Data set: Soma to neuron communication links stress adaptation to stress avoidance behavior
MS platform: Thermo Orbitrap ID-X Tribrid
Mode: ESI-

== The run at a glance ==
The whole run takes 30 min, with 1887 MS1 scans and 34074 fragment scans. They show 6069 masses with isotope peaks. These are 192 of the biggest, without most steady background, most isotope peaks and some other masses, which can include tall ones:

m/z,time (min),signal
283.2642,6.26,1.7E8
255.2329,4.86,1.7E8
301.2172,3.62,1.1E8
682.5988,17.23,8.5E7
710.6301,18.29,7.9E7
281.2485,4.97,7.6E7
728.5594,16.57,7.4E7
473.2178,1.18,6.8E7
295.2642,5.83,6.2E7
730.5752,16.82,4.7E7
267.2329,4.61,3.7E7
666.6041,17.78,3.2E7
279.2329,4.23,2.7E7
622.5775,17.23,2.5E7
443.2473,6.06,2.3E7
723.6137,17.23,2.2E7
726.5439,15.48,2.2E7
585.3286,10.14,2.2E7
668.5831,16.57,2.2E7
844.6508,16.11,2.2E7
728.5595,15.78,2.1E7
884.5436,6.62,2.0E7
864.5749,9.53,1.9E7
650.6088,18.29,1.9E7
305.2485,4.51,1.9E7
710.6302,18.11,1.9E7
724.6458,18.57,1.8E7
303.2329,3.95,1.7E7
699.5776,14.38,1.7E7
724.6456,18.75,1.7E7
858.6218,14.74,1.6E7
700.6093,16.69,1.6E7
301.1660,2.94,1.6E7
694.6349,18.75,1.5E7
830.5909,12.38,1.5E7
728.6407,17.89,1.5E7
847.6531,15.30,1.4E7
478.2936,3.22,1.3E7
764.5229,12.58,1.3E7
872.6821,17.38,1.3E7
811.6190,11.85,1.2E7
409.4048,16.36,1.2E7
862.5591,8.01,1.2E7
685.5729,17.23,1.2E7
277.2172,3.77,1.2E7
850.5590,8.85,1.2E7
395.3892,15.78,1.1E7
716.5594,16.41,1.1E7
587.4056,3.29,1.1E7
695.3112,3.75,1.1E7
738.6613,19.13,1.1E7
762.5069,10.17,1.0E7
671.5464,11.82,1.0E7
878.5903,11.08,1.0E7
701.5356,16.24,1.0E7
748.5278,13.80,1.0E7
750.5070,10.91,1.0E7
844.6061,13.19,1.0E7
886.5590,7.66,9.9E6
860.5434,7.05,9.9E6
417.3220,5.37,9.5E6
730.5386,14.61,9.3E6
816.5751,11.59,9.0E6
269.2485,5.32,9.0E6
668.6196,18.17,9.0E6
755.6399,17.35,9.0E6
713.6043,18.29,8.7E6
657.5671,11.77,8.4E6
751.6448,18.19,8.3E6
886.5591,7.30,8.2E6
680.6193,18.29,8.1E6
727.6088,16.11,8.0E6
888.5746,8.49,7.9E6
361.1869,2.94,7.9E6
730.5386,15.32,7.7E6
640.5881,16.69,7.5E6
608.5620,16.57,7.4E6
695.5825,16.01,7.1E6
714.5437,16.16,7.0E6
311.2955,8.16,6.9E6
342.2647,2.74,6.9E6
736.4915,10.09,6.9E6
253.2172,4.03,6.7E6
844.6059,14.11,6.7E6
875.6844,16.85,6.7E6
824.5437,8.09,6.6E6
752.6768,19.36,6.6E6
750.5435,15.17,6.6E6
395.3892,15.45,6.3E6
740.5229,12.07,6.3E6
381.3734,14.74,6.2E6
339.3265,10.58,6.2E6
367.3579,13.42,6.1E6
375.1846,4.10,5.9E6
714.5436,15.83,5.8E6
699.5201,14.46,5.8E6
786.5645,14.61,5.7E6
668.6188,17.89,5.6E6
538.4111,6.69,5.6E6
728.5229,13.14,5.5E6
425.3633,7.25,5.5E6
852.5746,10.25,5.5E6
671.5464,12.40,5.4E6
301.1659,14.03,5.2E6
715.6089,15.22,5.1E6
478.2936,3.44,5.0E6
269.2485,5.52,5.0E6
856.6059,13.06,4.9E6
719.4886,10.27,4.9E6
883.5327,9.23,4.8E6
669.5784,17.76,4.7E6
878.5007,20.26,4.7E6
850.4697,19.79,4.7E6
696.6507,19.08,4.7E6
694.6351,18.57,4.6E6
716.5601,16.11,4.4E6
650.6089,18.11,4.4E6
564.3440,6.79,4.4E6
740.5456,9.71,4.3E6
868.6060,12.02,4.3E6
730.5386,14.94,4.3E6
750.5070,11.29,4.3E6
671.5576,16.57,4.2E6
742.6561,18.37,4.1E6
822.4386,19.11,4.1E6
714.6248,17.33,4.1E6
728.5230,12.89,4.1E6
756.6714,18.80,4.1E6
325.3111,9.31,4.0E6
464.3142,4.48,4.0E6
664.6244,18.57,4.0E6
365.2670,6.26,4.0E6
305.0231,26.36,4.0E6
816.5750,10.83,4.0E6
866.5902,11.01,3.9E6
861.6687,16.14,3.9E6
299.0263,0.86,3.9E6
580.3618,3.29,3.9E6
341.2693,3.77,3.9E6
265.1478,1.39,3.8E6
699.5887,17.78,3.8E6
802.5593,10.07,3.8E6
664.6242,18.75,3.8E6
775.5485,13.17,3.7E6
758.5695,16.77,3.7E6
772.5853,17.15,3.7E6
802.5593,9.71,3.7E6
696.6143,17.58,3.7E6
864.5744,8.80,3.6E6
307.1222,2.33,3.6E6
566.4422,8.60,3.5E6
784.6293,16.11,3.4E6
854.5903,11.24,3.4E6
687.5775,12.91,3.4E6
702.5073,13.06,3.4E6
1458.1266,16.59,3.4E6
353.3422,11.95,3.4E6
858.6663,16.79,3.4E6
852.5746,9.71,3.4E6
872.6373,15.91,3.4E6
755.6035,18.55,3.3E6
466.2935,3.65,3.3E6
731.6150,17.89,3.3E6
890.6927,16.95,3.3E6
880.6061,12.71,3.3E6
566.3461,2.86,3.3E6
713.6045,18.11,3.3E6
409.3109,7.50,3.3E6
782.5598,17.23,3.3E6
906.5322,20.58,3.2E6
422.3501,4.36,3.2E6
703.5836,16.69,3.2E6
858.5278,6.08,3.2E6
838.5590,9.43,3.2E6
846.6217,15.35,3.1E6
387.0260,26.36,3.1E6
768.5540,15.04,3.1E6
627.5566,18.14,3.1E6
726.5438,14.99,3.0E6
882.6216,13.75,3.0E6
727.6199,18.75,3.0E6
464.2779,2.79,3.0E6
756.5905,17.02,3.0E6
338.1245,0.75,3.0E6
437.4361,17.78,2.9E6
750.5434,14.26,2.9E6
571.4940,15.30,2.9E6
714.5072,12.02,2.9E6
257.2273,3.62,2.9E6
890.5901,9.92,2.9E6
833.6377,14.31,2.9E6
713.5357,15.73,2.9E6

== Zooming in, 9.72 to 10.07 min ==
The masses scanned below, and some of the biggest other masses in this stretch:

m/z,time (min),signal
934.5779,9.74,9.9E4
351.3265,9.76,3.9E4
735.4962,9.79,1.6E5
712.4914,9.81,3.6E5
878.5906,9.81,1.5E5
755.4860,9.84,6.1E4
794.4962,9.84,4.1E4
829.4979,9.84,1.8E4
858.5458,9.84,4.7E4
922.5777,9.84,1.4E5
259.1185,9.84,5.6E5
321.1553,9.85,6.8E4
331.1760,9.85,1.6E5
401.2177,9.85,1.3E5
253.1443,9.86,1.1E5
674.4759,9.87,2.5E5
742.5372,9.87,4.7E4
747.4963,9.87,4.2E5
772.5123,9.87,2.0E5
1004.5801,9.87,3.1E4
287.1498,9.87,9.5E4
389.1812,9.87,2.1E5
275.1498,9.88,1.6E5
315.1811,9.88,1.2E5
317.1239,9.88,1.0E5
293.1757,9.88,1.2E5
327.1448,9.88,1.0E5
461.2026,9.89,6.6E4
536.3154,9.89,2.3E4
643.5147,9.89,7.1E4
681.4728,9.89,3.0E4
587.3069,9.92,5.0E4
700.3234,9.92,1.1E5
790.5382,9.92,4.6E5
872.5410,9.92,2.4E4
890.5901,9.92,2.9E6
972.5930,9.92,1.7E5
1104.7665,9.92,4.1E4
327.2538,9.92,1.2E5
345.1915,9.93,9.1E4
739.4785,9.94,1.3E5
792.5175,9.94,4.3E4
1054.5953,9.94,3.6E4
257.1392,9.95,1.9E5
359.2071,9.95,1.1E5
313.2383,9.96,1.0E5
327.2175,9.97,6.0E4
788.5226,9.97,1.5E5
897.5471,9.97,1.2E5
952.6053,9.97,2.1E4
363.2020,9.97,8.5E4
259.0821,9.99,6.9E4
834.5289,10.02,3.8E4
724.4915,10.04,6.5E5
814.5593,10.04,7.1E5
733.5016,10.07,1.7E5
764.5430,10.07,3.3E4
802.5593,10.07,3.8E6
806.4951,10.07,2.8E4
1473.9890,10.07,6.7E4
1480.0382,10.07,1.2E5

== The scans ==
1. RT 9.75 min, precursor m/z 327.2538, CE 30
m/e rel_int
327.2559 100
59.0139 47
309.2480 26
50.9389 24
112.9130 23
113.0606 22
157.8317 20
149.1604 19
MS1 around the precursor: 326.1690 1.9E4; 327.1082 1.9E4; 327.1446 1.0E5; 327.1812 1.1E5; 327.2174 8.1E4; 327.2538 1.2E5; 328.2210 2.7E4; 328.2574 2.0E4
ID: Ion formula C19H35O4-; adduct and structure open. A better scan would help confirm this. The spectrum may be mixed.

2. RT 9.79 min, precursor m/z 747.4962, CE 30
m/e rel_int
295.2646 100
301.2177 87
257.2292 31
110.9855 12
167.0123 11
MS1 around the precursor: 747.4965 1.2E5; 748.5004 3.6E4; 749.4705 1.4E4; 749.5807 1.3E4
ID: Tentatively CCC=CCC=CCC=CCC=CCC=CCCCC(=O)OC(COC(=O)CCCCCCCC=CCCCCCCCCC)COP(=O)(O)OC or a related isomer (C43H73O8P, [M-H]-). Likely class: Glycerophospholipids.
Fragment ions:
110.9855 = CH4O4P-
167.0123 = C4H8O5P-
295.2646 = C19H35O2-
301.2177 = C20H29O2-

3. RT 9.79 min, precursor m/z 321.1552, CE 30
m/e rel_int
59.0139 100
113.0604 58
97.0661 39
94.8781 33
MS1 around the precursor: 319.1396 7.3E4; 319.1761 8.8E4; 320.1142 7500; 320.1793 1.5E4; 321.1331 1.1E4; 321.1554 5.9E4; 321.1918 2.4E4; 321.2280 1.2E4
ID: Best ion formula, uncertain: C14H25O8-.
Fragment ions:
59.0139 = C2H3O2-
97.0661 = C6H9O-
113.0604 = C6H9O2-

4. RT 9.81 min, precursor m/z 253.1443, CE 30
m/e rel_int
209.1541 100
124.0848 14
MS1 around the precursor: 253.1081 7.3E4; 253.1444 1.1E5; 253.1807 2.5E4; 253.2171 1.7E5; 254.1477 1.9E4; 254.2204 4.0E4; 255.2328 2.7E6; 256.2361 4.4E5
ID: Ion C14H21O4-, likely [M-H]- of C14H22O4; structure open. A better scan would help confirm this. The spectrum may be mixed.
Fragment ions:
209.1541 = C13H21O2- (CO2 lost)
Chance of each structure for C14H22O4 [M-H]-:
C=C1C(=O)OC(CCCCCCCC)C1C(=O)O, p=23%
4-methyl-2-octyl-5-oxo-2H-furan-3-carboxylic acid, CCCCCCCCC1OC(=O)C(C)=C1C(=O)O, p=4%
none of these, p=73%

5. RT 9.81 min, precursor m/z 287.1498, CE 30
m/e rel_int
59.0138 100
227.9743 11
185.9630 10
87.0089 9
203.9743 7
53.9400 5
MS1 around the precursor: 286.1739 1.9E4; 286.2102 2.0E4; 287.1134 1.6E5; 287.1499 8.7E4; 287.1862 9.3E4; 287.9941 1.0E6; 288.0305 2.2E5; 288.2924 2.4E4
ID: Best ion formula, uncertain: C14H23O6-. The spectrum may be mixed.
Fragment ions:
59.0138 = C2H3O2-
87.0089 = C3H3O3-

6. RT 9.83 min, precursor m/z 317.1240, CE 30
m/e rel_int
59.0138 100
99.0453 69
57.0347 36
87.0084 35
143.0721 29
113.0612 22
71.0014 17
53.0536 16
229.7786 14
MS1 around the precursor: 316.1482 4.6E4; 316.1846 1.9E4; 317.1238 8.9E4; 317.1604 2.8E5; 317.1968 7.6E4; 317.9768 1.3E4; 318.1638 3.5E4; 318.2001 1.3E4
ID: Best ion formula, uncertain: C14H21O8-. The spectrum may be mixed.
Fragment ions:
57.0347 = C3H5O-
59.0138 = C2H3O2-
87.0084 = C3H3O3-
99.0453 = C5H7O2-
113.0612 = C6H9O2-
143.0721 = C7H11O3-

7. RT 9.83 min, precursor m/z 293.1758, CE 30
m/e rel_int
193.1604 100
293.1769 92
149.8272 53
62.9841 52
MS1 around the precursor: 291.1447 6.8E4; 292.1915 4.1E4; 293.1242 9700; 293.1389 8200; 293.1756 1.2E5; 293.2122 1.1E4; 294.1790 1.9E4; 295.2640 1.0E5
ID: Ion formula C17H25O4-; adduct and structure open.

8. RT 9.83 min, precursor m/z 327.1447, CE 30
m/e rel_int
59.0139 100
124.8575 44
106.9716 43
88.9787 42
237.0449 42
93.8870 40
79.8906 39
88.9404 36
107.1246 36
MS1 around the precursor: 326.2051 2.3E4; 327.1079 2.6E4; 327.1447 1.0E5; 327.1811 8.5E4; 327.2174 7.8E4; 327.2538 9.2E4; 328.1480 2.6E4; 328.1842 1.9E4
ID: Ion formula C16H23O7-; adduct and structure open. A better scan would help confirm this. The spectrum may be mixed.

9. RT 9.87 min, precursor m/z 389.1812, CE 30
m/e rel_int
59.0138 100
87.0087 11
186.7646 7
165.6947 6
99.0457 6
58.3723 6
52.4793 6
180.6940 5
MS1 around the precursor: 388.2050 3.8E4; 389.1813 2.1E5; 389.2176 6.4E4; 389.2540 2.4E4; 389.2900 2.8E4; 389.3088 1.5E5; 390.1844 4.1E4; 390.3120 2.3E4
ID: Ion formula C18H29O9-; adduct and structure open. The spectrum may be mixed.
Fragment ions:
59.0138 = C2H3O2-
87.0087 = C3H3O3-
99.0457 = C5H7O2-

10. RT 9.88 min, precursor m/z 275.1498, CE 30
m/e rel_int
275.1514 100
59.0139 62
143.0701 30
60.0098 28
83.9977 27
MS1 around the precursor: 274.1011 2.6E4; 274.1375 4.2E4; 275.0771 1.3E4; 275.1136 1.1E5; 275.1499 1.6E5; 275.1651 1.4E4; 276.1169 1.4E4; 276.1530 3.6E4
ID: Best ion formula, uncertain: C13H23O6-.

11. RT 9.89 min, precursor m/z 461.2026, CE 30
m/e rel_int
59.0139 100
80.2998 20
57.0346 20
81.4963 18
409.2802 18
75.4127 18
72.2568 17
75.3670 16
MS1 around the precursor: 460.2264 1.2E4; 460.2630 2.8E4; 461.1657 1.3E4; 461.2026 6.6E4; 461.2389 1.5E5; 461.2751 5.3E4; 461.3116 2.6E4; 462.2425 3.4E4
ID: Ion formula C21H33O11-; adduct and structure open. A better scan would help confirm this. The spectrum may be mixed.
Fragment ions:
57.0346 = C3H5O-
59.0139 = C2H3O2-

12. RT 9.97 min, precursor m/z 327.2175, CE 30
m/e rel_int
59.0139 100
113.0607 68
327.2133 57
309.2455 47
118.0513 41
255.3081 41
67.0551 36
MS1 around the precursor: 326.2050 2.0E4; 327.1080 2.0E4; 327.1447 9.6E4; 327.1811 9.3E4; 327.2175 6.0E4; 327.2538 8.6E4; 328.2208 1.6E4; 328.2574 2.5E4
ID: Best ion formula, uncertain: C18H31O5-. A better scan would help confirm this. The spectrum may be mixed.
Fragment ions:
59.0139 = C2H3O2-
67.0551 = C5H7-
113.0607 = C6H9O2-

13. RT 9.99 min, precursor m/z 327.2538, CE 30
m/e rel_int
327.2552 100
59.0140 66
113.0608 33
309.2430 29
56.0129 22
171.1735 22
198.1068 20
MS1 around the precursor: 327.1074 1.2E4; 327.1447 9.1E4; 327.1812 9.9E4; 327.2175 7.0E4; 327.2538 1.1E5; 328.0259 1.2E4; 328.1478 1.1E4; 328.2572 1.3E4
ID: Ion formula C19H35O4-; adduct and structure open.
Fragment ions:
59.0140 = C2H3O2-
113.0608 = C6H9O2-
309.2430 = C19H33O3- (H2O lost)
327.2552 = precursor

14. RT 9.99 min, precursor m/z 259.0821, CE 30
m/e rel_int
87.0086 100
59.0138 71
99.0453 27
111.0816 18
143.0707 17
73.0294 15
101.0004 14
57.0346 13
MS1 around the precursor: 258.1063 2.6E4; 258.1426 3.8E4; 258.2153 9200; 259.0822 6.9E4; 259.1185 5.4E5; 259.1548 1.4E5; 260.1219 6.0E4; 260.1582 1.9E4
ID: Ion formula C11H15O7-; adduct and structure open.
Fragment ions:
57.0346 = C3H5O-
59.0138 = C2H3O2-
73.0294 = C3H5O2-
87.0086 = C3H3O3-
99.0453 = C5H7O2-
111.0816 = C7H11O-
143.0707 = C7H11O3-

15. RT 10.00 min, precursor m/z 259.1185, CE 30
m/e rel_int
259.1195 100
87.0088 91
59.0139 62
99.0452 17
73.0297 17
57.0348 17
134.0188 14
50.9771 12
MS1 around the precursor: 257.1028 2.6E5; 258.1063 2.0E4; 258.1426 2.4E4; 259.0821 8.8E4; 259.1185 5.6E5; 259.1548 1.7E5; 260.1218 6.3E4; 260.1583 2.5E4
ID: Ion formula C12H19O6-; adduct and structure open.
Fragment ions:
57.0348 = C3H5O-
59.0139 = C2H3O2-
73.0297 = C3H5O2-
87.0088 = C3H3O3-
99.0452 = C5H7O2-
259.1195 = precursor

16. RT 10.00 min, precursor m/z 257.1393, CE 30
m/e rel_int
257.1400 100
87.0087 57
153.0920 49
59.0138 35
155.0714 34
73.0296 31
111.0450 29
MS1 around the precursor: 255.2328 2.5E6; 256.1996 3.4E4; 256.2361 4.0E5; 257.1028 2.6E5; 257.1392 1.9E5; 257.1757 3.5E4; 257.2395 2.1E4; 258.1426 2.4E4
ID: Ion formula C13H21O5-; adduct and structure open.
Fragment ions:
59.0138 = C2H3O2-
73.0296 = C3H5O2-
87.0087 = C3H3O3-
111.0450 = C6H7O2-
153.0920 = C9H13O2-
155.0714 = C8H11O3-
257.1400 = precursor

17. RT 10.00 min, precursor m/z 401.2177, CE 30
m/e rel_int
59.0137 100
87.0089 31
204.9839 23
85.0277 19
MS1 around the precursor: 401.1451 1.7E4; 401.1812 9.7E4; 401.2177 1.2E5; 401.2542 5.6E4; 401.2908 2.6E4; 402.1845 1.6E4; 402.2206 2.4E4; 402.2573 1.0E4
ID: Ion formula C20H33O8-; adduct and structure open.
Fragment ions:
59.0137 = C2H3O2-
87.0089 = C3H3O3-

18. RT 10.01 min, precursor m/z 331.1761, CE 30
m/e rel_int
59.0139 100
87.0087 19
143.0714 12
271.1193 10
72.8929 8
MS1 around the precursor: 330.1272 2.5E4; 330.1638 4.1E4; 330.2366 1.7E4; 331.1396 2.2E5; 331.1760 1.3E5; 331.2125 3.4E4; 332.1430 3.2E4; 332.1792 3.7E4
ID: Ion formula C16H27O7-; adduct and structure open.
Fragment ions:
59.0139 = C2H3O2-
87.0087 = C3H3O3-
143.0714 = C7H11O3-
271.1193 = C13H19O6- (C3H8O lost)

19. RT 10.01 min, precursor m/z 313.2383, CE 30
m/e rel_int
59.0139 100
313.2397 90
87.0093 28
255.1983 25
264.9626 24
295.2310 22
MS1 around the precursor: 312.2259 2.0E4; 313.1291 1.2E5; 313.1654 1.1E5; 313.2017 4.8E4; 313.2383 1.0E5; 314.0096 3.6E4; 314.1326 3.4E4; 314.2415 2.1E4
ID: Ion formula C18H33O4-; adduct and structure open.
Fragment ions:
59.0139 = C2H3O2-
87.0093 = C3H3O3-
313.2397 = precursor

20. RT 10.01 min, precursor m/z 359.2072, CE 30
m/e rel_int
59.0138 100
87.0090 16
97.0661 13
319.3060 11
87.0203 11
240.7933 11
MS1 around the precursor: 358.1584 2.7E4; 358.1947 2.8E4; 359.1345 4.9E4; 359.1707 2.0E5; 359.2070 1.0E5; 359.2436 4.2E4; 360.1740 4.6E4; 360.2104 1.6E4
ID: Ion formula C18H31O7-; adduct and structure open.
Fragment ions:
59.0138 = C2H3O2-
87.0090 = C3H3O3-
97.0661 = C6H9O-

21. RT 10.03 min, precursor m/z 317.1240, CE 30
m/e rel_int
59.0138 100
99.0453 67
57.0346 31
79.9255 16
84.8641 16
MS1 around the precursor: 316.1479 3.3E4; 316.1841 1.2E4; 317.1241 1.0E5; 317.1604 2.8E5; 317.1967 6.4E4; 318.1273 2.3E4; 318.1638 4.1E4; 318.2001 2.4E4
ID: Ion formula C14H21O8-; adduct and structure open.
Fragment ions:
57.0346 = C3H5O-
59.0138 = C2H3O2-
99.0453 = C5H7O2-

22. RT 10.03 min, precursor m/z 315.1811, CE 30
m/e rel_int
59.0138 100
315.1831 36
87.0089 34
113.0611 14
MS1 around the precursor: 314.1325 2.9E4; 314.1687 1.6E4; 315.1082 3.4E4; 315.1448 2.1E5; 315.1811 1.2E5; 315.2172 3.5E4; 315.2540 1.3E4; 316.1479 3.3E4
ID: Ion formula C16H27O6-; adduct and structure open.
Fragment ions:
59.0138 = C2H3O2-
87.0089 = C3H3O3-
113.0611 = C6H9O2-
315.1831 = precursor

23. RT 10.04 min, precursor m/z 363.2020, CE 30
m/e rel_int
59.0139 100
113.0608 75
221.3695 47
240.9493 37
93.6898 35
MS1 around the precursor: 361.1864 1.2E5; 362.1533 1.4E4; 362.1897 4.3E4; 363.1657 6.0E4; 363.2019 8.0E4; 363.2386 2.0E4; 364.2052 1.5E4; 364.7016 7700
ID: Ion formula C17H31O8-; adduct and structure open.
Fragment ions:
59.0139 = C2H3O2-
113.0608 = C6H9O2-

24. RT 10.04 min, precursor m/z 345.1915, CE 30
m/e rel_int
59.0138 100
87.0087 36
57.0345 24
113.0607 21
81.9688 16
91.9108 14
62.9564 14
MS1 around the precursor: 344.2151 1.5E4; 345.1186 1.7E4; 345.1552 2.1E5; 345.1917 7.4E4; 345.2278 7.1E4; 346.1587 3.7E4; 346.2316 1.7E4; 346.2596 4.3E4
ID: Ion formula C17H29O7-; adduct and structure open.
Fragment ions:
57.0345 = C3H5O-
59.0138 = C2H3O2-
87.0087 = C3H3O3-
113.0607 = C6H9O2-

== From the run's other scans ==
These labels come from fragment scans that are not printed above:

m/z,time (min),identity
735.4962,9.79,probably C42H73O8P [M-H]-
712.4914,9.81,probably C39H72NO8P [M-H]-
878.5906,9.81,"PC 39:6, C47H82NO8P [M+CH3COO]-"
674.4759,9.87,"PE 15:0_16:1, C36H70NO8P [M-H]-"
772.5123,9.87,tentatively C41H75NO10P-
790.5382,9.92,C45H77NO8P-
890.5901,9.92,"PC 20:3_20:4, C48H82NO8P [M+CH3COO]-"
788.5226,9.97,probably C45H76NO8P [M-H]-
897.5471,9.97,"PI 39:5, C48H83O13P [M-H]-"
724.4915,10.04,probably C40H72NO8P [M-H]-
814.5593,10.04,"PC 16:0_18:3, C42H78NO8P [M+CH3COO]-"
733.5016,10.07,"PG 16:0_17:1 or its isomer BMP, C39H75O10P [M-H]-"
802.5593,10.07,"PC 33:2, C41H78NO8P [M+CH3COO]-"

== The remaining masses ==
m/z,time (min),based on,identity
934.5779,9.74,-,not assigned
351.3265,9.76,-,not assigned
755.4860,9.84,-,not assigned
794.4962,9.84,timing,probably [M-H+CH3COONa]- of the molecule that gives 712.4914 (C39H72NO8P)
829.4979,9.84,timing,probably [M-H+CH3COONa]- of the molecule that gives 747.4963 (C43H73O8P)
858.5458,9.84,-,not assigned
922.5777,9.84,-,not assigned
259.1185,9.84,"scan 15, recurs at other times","C12H19O6- (perhaps background, or a peak's tail)"
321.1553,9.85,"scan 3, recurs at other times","tentatively C14H25O8- (perhaps background, or a peak's tail)"
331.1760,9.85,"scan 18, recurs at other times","C16H27O7- (perhaps background, or a peak's tail)"
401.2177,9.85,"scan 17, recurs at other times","C20H33O8- (perhaps background, or a peak's tail)"
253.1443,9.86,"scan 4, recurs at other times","probably C14H22O4 [M-H]- (the spectrum may be mixed) (perhaps background, or a peak's tail)"
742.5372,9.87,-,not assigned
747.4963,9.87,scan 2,"tentatively CCC=CCC=CCC=CCC=CCC=CCCCC(=O)OC(COC(=O)CCCCCCCC=CCCCCCCCCC)COP(=O)(O)OC or an isomer, C43H73O8P [M-H]-"
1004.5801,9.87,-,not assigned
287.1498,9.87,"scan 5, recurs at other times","tentatively C14H23O6- (the spectrum may be mixed) (perhaps background, or a peak's tail)"
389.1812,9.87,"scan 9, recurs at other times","C18H29O9- (the spectrum may be mixed) (perhaps background, or a peak's tail)"
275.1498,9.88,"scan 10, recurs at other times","tentatively C13H23O6- (perhaps background, or a peak's tail)"
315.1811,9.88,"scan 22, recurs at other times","C16H27O6- (perhaps background, or a peak's tail)"
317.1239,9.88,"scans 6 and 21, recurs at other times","tentatively C14H21O8- (the spectrum may be mixed) (perhaps background, or a peak's tail)"
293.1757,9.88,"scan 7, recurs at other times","probably C17H25O4- (perhaps background, or a peak's tail)"
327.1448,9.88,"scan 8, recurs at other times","probably C16H23O7- (the spectrum may be mixed) (perhaps background, or a peak's tail)"
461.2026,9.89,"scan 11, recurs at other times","probably C21H33O11- (the spectrum may be mixed) (perhaps background, or a peak's tail)"
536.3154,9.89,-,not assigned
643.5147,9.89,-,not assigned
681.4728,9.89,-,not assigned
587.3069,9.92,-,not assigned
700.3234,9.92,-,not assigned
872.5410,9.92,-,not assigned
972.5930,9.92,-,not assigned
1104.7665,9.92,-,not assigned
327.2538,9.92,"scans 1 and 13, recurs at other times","probably C19H35O4- (the spectrum may be mixed) (perhaps background, or a peak's tail)"
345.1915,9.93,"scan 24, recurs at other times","C17H29O7- (perhaps background, or a peak's tail)"
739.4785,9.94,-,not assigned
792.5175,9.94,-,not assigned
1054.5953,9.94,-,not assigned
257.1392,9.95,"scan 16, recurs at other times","C13H21O5- (perhaps background, or a peak's tail)"
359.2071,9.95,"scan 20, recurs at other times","C18H31O7- (perhaps background, or a peak's tail)"
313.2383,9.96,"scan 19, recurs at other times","C18H33O4- (perhaps background, or a peak's tail)"
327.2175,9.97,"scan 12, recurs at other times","tentatively C18H31O5- (the spectrum may be mixed) (perhaps background, or a peak's tail)"
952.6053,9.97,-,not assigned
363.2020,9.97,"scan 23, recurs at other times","C17H31O8- (perhaps background, or a peak's tail)"
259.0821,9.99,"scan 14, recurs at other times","C11H15O7- (perhaps background, or a peak's tail)"
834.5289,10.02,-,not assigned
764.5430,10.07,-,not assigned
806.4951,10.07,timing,probably [M-H+CH3COONa]- of the molecule that gives 724.4915 (C40H72NO8P)
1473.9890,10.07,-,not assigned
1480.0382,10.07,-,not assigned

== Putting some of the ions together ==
- At 9.81 min, 2 masses probably come from one molecule, C39H72NO8P: 712.4914 [M-H]- and 794.4962 [M-H+CH3COONa]-.
- At 9.87 min, 2 masses probably come from one molecule, tentatively CCC=CCC=CCC=CCC=CCC=CCCCC(=O)OC(COC(=O)CCCCCCCC=CCCCCCCCCC)COP(=O)(O)OC or an isomer (C43H73O8P): 747.4963 [M-H]- and 829.4979 [M-H+CH3COONa]-.
- At 10.04 min, 2 masses probably come from one molecule, C40H72NO8P: 724.4915 [M-H]- and 806.4951 [M-H+CH3COONa]-.